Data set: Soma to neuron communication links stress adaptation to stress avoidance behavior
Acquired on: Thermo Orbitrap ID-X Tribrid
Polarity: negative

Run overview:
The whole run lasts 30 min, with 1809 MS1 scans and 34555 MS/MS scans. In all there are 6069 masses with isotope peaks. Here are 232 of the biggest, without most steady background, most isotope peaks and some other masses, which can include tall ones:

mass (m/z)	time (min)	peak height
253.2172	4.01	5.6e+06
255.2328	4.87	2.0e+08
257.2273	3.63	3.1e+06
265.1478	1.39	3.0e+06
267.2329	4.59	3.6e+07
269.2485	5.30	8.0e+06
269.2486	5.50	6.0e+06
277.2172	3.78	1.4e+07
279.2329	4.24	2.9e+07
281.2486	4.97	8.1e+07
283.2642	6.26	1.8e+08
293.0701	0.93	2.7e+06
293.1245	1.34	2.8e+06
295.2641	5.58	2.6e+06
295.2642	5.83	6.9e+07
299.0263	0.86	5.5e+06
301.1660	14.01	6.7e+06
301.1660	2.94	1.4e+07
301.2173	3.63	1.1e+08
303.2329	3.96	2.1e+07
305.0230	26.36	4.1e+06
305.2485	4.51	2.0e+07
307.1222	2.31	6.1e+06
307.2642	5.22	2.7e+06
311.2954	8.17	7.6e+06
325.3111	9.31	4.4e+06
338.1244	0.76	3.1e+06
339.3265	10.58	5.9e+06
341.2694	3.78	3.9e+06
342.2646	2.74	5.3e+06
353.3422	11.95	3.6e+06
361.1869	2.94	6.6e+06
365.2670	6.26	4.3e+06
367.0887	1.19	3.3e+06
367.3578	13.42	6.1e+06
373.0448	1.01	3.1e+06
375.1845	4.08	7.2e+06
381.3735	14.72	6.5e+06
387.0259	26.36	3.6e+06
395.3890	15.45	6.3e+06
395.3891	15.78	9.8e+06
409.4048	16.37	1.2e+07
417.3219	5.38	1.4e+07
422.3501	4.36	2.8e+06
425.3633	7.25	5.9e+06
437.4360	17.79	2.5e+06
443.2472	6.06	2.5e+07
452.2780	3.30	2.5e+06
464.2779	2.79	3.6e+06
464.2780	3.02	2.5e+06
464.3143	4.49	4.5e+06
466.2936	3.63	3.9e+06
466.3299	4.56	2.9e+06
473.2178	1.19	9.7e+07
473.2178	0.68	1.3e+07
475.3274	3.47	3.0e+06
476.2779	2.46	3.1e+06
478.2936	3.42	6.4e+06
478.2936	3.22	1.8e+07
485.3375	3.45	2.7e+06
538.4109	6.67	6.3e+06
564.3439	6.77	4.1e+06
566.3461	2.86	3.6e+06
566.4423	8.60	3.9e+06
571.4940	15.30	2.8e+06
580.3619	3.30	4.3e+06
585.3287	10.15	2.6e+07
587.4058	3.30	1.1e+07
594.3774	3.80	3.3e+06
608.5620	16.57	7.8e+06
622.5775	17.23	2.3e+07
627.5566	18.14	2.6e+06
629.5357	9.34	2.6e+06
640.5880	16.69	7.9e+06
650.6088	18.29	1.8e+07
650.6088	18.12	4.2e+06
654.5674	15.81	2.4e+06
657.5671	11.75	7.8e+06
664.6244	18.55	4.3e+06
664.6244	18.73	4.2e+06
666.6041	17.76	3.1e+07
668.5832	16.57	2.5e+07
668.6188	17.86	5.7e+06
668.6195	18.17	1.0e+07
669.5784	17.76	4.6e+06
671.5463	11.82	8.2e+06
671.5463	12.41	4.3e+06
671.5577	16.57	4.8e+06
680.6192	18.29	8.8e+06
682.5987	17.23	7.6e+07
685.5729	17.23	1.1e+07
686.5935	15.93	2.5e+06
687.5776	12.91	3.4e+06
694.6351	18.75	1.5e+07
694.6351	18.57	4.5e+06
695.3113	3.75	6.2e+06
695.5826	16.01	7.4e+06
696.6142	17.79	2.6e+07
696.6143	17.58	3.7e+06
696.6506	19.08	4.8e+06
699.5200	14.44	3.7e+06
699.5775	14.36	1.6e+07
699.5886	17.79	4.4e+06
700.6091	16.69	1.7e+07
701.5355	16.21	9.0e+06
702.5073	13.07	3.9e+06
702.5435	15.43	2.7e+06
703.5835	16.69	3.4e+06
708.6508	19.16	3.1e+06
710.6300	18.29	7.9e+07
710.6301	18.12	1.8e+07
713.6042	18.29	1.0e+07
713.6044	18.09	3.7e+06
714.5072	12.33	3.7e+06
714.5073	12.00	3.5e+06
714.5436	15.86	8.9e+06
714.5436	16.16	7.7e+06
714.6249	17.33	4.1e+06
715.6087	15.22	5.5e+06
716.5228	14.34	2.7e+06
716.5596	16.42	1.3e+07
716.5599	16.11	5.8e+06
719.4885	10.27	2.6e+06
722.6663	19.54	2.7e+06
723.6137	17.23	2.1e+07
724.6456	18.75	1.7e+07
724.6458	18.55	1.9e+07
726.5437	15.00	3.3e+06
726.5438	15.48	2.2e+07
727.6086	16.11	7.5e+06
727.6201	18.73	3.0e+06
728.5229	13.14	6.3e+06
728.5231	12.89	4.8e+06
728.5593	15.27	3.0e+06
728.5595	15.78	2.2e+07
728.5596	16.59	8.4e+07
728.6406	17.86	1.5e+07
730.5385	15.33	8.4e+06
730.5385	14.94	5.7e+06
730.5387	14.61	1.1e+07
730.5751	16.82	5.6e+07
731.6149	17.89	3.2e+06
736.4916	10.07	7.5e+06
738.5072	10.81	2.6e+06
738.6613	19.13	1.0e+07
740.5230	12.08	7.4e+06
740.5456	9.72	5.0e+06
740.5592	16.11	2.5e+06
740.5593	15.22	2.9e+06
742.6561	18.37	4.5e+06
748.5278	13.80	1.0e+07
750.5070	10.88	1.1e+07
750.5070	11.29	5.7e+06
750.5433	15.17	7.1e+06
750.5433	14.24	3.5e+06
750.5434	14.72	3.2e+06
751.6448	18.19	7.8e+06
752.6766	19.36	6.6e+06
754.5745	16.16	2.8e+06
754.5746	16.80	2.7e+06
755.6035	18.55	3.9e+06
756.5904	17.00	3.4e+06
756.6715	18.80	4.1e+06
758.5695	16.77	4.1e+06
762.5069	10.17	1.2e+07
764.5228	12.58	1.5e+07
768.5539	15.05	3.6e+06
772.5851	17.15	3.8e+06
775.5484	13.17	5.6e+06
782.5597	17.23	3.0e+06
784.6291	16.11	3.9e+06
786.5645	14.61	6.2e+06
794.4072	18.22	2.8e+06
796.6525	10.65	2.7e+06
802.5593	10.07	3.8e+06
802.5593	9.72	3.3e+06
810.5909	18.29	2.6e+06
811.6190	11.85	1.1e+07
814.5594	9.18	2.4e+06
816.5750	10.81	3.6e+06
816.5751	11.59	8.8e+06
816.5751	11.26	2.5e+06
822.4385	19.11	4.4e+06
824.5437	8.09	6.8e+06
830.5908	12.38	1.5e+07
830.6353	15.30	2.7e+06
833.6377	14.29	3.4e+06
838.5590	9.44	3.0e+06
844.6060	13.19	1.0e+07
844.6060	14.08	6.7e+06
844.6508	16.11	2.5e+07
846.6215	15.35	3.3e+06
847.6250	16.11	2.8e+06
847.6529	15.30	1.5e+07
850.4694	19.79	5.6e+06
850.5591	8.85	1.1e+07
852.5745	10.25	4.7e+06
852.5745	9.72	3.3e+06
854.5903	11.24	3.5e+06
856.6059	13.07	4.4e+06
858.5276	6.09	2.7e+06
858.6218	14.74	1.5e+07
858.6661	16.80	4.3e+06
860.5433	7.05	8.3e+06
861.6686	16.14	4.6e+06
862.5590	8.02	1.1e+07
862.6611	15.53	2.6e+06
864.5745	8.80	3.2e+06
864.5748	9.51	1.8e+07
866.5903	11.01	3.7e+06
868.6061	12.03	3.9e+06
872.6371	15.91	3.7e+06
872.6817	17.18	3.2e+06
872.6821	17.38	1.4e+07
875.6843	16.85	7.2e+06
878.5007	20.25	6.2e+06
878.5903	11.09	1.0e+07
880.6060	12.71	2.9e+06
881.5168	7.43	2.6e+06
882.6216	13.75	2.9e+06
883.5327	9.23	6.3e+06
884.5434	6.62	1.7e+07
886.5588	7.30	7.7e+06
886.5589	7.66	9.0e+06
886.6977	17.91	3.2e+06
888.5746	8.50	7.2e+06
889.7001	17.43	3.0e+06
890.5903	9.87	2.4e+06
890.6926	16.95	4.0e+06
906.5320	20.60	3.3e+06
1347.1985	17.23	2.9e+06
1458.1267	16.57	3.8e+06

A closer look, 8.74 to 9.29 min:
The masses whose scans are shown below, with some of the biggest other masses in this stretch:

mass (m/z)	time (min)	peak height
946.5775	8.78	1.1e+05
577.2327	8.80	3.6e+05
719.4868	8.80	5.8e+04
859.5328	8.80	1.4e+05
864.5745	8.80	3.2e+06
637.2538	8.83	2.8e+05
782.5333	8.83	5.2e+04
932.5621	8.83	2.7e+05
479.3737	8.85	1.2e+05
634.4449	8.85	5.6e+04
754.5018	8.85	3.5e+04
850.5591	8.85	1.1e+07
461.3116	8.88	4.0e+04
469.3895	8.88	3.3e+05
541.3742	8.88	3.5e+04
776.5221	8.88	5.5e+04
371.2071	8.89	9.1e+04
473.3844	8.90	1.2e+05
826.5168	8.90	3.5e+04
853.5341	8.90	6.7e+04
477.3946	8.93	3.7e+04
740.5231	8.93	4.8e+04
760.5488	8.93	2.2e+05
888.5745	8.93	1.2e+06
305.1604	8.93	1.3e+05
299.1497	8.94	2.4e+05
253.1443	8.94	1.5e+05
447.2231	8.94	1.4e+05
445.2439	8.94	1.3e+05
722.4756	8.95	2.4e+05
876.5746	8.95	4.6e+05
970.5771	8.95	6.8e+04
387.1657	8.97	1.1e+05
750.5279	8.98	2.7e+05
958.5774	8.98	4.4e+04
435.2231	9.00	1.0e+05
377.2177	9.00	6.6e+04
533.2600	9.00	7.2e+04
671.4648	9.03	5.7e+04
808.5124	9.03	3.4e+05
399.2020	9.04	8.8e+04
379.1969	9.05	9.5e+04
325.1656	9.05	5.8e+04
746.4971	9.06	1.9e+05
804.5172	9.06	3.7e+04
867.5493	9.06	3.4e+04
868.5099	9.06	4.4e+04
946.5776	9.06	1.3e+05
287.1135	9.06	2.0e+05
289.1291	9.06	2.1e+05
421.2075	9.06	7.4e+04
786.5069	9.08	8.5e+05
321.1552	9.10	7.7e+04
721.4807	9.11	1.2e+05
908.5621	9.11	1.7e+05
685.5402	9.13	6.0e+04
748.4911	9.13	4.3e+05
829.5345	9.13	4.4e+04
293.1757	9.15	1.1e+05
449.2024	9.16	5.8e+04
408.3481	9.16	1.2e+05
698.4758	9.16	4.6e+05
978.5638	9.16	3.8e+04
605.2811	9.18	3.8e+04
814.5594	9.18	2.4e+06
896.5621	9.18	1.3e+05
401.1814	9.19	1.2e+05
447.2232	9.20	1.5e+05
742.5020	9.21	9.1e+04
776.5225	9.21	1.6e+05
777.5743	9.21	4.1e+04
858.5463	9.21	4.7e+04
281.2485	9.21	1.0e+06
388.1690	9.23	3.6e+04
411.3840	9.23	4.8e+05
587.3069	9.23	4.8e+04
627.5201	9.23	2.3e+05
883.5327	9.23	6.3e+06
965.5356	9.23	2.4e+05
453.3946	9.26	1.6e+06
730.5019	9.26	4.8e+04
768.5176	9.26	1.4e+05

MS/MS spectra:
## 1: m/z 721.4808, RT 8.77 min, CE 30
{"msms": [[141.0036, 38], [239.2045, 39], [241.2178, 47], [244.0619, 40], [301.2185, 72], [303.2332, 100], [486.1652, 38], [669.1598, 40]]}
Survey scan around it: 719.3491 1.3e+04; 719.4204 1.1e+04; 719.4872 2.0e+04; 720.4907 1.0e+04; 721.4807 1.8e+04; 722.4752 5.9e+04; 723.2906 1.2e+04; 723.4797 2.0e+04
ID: Fragment formulas: 303.2332 C20H31O2-, 241.2178 C15H29O2-. Best ion formula, uncertain: C41H70O8P-.

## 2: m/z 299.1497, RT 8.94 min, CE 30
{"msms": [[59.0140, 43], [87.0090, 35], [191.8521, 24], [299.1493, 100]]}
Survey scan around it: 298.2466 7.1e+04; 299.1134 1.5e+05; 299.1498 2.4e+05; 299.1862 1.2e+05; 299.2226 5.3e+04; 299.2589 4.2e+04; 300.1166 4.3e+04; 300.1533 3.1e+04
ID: Peaks explained: 87.0090 C3H3O3-, 59.0140 C2H3O2-. Best ion formula, uncertain: C15H23O6-. The spectrum may be mixed.

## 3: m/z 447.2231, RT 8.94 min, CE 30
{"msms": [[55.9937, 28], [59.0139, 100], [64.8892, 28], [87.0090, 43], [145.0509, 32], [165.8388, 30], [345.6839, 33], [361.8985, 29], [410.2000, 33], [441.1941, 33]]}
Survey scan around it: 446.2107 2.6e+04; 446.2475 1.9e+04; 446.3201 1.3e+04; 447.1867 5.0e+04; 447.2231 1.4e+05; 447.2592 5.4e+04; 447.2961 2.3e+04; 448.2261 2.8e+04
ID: Assigned product ions: 145.0509 C6H9O4-, 87.0090 C3H3O3-, 59.0139 C2H3O2-. Best ion formula, uncertain: C21H35O10-. Some main peaks are unassigned, so the spectrum may be mixed.

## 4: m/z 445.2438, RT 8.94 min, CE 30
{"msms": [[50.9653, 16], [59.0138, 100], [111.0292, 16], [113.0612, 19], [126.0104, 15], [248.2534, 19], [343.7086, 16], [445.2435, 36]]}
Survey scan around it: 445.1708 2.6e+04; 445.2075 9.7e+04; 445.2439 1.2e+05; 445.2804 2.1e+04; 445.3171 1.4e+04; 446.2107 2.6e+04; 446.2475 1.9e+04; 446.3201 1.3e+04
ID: Best ion formula, uncertain: C22H37O9-. A better scan would help confirm this. The spectrum may be mixed.

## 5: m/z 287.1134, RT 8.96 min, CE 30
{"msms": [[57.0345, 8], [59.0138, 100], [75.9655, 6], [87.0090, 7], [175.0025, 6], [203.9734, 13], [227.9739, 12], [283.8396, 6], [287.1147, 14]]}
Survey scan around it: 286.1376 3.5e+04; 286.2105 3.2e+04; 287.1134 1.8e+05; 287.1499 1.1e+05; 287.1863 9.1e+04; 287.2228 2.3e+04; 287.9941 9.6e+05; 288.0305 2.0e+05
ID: Peaks explained: 87.0090 C3H3O3-, 59.0138 C2H3O2-, 57.0345 C3H5O-. Best ion formula, uncertain: C13H19O7-. The spectrum may be mixed.

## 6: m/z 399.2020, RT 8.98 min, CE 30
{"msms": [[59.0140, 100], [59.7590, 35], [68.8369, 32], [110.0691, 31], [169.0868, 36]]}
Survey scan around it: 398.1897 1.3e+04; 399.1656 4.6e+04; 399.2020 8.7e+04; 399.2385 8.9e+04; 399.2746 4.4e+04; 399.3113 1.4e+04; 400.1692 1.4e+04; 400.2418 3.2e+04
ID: Fragments: 169.0868 C9H13O3-, 59.0140 C2H3O2-. The ion is C20H31O8-. The spectrum may be mixed.

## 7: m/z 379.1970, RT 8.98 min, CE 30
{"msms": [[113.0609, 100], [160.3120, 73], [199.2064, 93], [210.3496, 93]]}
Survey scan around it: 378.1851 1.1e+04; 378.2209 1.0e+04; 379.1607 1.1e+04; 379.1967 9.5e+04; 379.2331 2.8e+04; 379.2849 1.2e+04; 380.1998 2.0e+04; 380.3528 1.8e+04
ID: Best ion formula, uncertain: C17H31O9-. A better scan would help confirm this.

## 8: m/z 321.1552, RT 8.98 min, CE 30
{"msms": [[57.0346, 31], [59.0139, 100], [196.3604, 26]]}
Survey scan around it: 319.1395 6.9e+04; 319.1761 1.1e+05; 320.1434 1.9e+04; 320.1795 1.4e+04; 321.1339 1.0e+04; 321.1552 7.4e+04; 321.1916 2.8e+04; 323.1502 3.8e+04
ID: Peaks explained: 59.0139 C2H3O2-, 57.0346 C3H5O-. The ion is C14H25O8-.

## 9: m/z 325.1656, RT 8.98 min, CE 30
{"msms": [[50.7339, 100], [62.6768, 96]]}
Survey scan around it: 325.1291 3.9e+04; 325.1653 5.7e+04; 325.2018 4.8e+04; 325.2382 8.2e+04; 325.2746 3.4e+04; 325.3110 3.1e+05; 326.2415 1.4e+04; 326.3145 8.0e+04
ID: Best ion formula, uncertain: C17H25O6-. This ion alone may not settle the call. The spectrum may be mixed.

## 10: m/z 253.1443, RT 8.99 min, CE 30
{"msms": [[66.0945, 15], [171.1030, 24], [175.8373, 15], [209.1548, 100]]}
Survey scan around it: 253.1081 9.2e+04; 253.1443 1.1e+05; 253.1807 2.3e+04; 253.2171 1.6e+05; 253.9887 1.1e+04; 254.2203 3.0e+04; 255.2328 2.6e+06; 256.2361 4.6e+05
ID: Losses from the precursor: CO2 to 209.1548. Ion C14H21O4-, likely [M-H]- of C14H22O4; structure open. The spectrum may be mixed.
Chance of each structure for C14H22O4 [M-H]-: C=C1C(=O)OC(CCCCCCCC)C1C(=O)O 0.26; 4-methyl-2-octyl-5-oxo-2H-furan-3-carboxylic acid, CCCCCCCCC1OC(=O)C(C)=C1C(=O)O 0.05; not listed 0.69

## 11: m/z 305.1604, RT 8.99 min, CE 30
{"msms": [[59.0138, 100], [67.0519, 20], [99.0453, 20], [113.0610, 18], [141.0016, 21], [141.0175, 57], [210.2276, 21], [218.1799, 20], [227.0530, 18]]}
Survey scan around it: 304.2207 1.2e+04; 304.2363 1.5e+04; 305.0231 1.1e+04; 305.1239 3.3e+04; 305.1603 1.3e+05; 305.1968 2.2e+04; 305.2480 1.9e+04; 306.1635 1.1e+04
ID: Best ion formula, uncertain: C14H25O7-. A better scan would help confirm this. Some main peaks are unassigned, so the spectrum may be mixed.

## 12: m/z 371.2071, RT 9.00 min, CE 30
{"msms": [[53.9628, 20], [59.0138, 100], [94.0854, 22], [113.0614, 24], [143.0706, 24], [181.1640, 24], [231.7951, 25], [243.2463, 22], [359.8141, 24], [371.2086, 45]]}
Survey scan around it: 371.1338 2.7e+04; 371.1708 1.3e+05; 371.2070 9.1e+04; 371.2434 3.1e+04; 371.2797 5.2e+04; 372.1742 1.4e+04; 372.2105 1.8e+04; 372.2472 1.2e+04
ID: Peaks explained: 143.0706 C7H11O3-, 113.0614 C6H9O2-, 59.0138 C2H3O2-. Best ion formula, uncertain: C19H31O7-. The spectrum may be mixed.

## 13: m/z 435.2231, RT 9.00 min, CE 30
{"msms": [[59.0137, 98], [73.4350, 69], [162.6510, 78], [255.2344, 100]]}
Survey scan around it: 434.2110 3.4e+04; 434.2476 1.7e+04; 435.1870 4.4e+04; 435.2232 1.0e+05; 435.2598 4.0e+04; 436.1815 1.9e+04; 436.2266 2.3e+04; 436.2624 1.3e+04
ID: The ion is C20H35O10-. A better scan would help confirm this.

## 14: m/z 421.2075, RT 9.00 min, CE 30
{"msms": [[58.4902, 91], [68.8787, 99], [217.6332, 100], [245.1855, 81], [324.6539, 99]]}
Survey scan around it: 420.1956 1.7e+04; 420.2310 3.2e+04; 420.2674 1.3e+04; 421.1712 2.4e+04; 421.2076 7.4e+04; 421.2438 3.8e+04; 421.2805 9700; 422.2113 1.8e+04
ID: Best ion formula, uncertain: C19H33O10-. A better scan would help confirm this. Some main peaks are unassigned, so the spectrum may be mixed. The spectrum may be mixed.

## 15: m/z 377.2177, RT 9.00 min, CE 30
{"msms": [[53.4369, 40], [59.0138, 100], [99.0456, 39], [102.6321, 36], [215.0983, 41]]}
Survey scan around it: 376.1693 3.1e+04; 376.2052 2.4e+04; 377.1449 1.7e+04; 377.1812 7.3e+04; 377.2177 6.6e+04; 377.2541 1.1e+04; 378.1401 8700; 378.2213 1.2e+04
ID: Peaks explained: 99.0456 C5H7O2-, 59.0138 C2H3O2-. The ion is C18H33O8-. The spectrum may be mixed.

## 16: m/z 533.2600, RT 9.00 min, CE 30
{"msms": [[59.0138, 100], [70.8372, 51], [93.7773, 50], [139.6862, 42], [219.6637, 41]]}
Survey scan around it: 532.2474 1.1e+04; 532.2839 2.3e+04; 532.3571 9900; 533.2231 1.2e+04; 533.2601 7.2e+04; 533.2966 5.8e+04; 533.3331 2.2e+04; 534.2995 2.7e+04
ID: Best ion formula, uncertain: C25H41O12-. This ion alone may not settle the call. Some main peaks are unassigned, so the spectrum may be mixed. The spectrum may be mixed.

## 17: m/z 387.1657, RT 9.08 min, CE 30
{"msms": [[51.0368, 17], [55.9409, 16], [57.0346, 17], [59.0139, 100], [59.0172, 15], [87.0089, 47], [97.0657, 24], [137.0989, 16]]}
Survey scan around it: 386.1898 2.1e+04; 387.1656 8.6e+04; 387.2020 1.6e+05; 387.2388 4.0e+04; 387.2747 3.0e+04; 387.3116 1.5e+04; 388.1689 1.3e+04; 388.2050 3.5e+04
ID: Assigned product ions: 97.0657 C6H9O-, 87.0089 C3H3O3-, 59.0139 C2H3O2-, 57.0346 C3H5O-. The ion is C18H27O9-.

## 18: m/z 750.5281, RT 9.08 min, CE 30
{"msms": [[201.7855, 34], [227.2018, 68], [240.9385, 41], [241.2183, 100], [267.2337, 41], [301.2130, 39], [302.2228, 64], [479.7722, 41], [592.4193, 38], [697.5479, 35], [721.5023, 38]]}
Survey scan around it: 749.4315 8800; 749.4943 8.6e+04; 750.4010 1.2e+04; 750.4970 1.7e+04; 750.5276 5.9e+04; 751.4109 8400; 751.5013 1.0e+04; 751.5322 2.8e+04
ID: Fragment formulas: 721.5023 C38H74O10P-, 267.2337 C17H31O2-, 240.9385 C4H2O10P-, 227.2018 C14H27O2-. Best ion formula, uncertain: C39H77NO10P-.

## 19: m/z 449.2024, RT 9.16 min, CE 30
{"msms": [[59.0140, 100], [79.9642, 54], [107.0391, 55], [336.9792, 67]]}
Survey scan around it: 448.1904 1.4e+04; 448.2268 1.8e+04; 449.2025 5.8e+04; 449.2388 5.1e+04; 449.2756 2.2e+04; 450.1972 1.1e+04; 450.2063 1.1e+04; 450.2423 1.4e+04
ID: Best ion formula, uncertain: C20H33O11-. A better scan would help confirm this. Some main peaks are unassigned, so the spectrum may be mixed. The spectrum may be mixed.

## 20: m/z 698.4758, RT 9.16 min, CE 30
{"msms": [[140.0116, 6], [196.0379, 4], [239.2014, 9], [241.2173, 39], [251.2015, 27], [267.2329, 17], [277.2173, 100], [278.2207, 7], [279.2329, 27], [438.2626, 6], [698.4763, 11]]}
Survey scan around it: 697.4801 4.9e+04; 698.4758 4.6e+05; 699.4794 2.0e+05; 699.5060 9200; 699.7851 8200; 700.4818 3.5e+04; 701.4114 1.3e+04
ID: Fragments are those of a phosphatidylethanolamine. Mass fits PE 33:3, C38H70NO8P, as [M-H]-.

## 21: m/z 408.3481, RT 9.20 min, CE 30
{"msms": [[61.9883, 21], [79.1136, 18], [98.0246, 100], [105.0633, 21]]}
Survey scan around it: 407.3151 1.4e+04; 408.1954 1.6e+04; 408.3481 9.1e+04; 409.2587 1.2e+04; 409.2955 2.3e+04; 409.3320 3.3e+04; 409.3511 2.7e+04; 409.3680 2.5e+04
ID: Best ion formula, uncertain: C25H46NO3-. A better scan would help confirm this.

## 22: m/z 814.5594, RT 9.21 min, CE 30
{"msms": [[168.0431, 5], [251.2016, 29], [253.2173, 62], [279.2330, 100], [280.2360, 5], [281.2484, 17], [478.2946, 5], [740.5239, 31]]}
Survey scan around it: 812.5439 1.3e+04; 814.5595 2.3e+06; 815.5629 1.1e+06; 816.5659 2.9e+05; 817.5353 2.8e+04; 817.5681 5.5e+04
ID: Fragments: 740.5239 C41H75NO8P-, 279.2330 C18H31O2-, 253.2173 C16H29O2-. Fragments are those of a phosphatidylcholine. Mass fits PC 16:1_18:2, C42H78NO8P, as [M+CH3COO]-.

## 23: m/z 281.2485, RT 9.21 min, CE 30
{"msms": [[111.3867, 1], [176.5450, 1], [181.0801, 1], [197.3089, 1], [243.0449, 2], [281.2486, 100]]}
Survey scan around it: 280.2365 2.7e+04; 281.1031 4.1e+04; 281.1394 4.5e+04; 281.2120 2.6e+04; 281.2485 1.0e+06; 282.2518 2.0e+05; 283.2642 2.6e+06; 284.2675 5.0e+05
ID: Best ion formula, uncertain: C18H33O2-. A better scan would help confirm this.

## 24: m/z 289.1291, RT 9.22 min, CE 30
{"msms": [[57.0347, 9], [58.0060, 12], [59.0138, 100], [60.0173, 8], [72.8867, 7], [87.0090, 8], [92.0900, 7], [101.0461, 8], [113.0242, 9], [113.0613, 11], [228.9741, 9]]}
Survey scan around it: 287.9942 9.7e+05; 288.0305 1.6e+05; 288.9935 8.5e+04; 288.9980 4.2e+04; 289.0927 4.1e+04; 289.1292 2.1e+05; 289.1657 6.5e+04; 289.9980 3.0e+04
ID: The ion is C13H21O7-. A better scan would help confirm this. The spectrum may be mixed.

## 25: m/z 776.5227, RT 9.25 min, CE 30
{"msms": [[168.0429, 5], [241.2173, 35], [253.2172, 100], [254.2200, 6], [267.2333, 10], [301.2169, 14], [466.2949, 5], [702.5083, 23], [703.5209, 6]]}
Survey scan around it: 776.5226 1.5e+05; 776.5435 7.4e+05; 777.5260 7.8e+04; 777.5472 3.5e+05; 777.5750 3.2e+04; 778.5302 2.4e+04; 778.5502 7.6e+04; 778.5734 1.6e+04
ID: Elutes with scan 22, and together they fit one molecule, C42H78NO8P, as [M+CH3COO]- there and [M+Na-2H]- here. Going by this scan only: Peaks explained: 301.2169 C20H29O2-, 253.2172 C16H29O2-, 241.2173 C15H29O2-. Ion C44H75NO8P-, likely [M-H]- of C44H76NO8P; structure open. Likely class: Glycerophospholipids.

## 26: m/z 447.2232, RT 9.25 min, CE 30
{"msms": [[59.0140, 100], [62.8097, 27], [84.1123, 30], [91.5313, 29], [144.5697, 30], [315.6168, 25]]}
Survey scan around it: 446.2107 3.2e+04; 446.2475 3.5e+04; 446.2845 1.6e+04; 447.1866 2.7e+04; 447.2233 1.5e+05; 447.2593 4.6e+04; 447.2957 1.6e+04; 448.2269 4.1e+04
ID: The ion is C21H35O10-. A better scan would help confirm this. Some main peaks are unassigned, so the spectrum may be mixed.

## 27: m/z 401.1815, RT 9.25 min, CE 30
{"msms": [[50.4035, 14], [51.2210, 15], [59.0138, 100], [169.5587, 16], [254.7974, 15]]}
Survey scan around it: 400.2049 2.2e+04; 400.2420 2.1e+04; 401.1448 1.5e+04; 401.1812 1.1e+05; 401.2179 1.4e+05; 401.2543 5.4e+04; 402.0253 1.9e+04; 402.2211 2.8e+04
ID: The ion is C19H29O9-. A better scan would help confirm this. The spectrum may be mixed.

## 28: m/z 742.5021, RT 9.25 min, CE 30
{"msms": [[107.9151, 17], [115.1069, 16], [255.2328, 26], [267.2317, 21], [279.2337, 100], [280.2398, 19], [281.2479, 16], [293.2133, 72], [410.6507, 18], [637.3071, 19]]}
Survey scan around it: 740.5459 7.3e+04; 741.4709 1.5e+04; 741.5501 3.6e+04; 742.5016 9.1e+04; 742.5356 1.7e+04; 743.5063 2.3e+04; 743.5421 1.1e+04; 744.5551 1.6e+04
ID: Best ion formula, uncertain: C40H73NO9P-.

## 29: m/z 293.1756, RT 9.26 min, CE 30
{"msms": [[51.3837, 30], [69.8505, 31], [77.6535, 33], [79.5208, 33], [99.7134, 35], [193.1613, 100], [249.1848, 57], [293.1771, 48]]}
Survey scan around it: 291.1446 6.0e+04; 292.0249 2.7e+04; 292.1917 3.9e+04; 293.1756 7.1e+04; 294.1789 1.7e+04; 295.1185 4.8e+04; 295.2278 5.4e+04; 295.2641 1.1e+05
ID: The ion is C17H25O4-. A better scan would help confirm this.

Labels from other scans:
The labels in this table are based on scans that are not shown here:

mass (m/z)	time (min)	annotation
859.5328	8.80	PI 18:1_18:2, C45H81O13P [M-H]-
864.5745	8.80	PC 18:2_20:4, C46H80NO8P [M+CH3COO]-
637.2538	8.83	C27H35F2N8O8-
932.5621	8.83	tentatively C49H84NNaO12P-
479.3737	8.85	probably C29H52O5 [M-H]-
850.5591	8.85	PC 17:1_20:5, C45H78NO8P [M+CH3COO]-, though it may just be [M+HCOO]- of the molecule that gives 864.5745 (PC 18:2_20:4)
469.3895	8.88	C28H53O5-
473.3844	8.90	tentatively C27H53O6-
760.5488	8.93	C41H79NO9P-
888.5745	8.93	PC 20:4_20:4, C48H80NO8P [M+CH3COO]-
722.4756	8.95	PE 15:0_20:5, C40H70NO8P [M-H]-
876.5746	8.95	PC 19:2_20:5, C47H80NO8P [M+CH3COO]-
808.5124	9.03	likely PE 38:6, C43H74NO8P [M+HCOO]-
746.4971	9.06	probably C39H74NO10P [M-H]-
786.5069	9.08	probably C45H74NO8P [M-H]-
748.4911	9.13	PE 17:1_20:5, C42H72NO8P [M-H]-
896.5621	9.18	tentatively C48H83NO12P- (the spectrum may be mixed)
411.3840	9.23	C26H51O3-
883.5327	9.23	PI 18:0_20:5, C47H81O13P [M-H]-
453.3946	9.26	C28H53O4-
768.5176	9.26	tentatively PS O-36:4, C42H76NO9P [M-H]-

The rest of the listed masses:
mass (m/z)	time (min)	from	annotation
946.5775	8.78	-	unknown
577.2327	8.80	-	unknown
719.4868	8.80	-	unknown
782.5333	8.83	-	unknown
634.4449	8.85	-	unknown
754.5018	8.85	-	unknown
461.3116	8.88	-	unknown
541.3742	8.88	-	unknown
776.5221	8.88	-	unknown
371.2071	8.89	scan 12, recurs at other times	tentatively C19H31O7- (the spectrum may be mixed) (perhaps background, or a peak's tail)
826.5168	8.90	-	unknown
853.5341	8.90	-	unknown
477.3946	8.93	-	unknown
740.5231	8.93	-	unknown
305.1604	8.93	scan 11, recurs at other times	tentatively C14H25O7- (the spectrum may be mixed) (perhaps background, or a peak's tail)
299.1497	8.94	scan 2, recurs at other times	tentatively C15H23O6- (the spectrum may be mixed) (perhaps background, or a peak's tail)
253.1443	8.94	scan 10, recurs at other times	probably C14H22O4 [M-H]- (the spectrum may be mixed) (perhaps background, or a peak's tail)
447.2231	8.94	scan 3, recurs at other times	tentatively C21H35O10- (the spectrum may be mixed) (perhaps background, or a peak's tail)
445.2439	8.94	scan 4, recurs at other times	tentatively C22H37O9- (the spectrum may be mixed) (perhaps background, or a peak's tail)
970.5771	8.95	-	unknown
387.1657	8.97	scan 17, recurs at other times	C18H27O9- (perhaps background, or a peak's tail)
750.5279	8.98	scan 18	tentatively C39H77NO10P-
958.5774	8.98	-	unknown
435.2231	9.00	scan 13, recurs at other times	probably C20H35O10- (perhaps background, or a peak's tail)
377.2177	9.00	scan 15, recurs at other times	C18H33O8- (the spectrum may be mixed) (perhaps background, or a peak's tail)
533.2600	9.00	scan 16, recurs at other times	tentatively C25H41O12- (the spectrum may be mixed) (perhaps background, or a peak's tail)
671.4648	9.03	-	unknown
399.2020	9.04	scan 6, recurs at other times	C20H31O8- (the spectrum may be mixed) (perhaps background, or a peak's tail)
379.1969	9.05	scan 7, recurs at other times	tentatively C17H31O9- (perhaps background, or a peak's tail)
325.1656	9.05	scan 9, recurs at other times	tentatively C17H25O6- (the spectrum may be mixed) (perhaps background, or a peak's tail)
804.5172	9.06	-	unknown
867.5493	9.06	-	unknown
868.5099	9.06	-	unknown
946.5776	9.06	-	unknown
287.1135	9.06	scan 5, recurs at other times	tentatively C13H19O7- (the spectrum may be mixed) (perhaps background, or a peak's tail)
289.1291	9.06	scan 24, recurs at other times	probably C13H21O7- (the spectrum may be mixed) (perhaps background, or a peak's tail)
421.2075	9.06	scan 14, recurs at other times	tentatively C19H33O10- (the spectrum may be mixed) (perhaps background, or a peak's tail)
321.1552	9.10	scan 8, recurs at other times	C14H25O8- (perhaps background, or a peak's tail)
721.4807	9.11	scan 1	tentatively C41H70O8P-
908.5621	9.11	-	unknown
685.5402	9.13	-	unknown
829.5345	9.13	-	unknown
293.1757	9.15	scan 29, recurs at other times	probably C17H25O4- (perhaps background, or a peak's tail)
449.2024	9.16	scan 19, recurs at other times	tentatively C20H33O11- (the spectrum may be mixed) (perhaps background, or a peak's tail)
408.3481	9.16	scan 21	tentatively C25H46NO3-
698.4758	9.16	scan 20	PE 33:3, C38H70NO8P [M-H]-
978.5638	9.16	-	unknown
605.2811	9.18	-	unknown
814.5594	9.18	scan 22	PC 16:1_18:2, C42H78NO8P [M+CH3COO]-
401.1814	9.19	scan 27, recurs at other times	probably C19H29O9- (the spectrum may be mixed) (perhaps background, or a peak's tail)
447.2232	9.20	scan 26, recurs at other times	probably C21H35O10- (the spectrum may be mixed) (perhaps background, or a peak's tail)
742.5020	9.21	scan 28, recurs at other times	tentatively C40H73NO9P- (perhaps background, or a peak's tail)
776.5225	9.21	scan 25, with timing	probably C44H76NO8P [M-H]-, though it may just be [M+Na-2H]- of the molecule that gives 814.5594 (PC 16:1_18:2)
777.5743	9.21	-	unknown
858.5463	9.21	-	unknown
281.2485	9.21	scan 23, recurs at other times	tentatively C18H33O2- (perhaps background, or a peak's tail)
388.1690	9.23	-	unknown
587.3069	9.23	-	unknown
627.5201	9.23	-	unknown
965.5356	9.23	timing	probably [M-H+CH3COONa]- of the molecule that gives 883.5327 (PI 18:0_20:5)
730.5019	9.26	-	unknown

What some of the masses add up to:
- At 9.23 min, 2 masses probably come from one molecule, PI 18:0_20:5 (C47H81O13P): 883.5327 [M-H]- and 965.5356 [M-H+CH3COONa]-.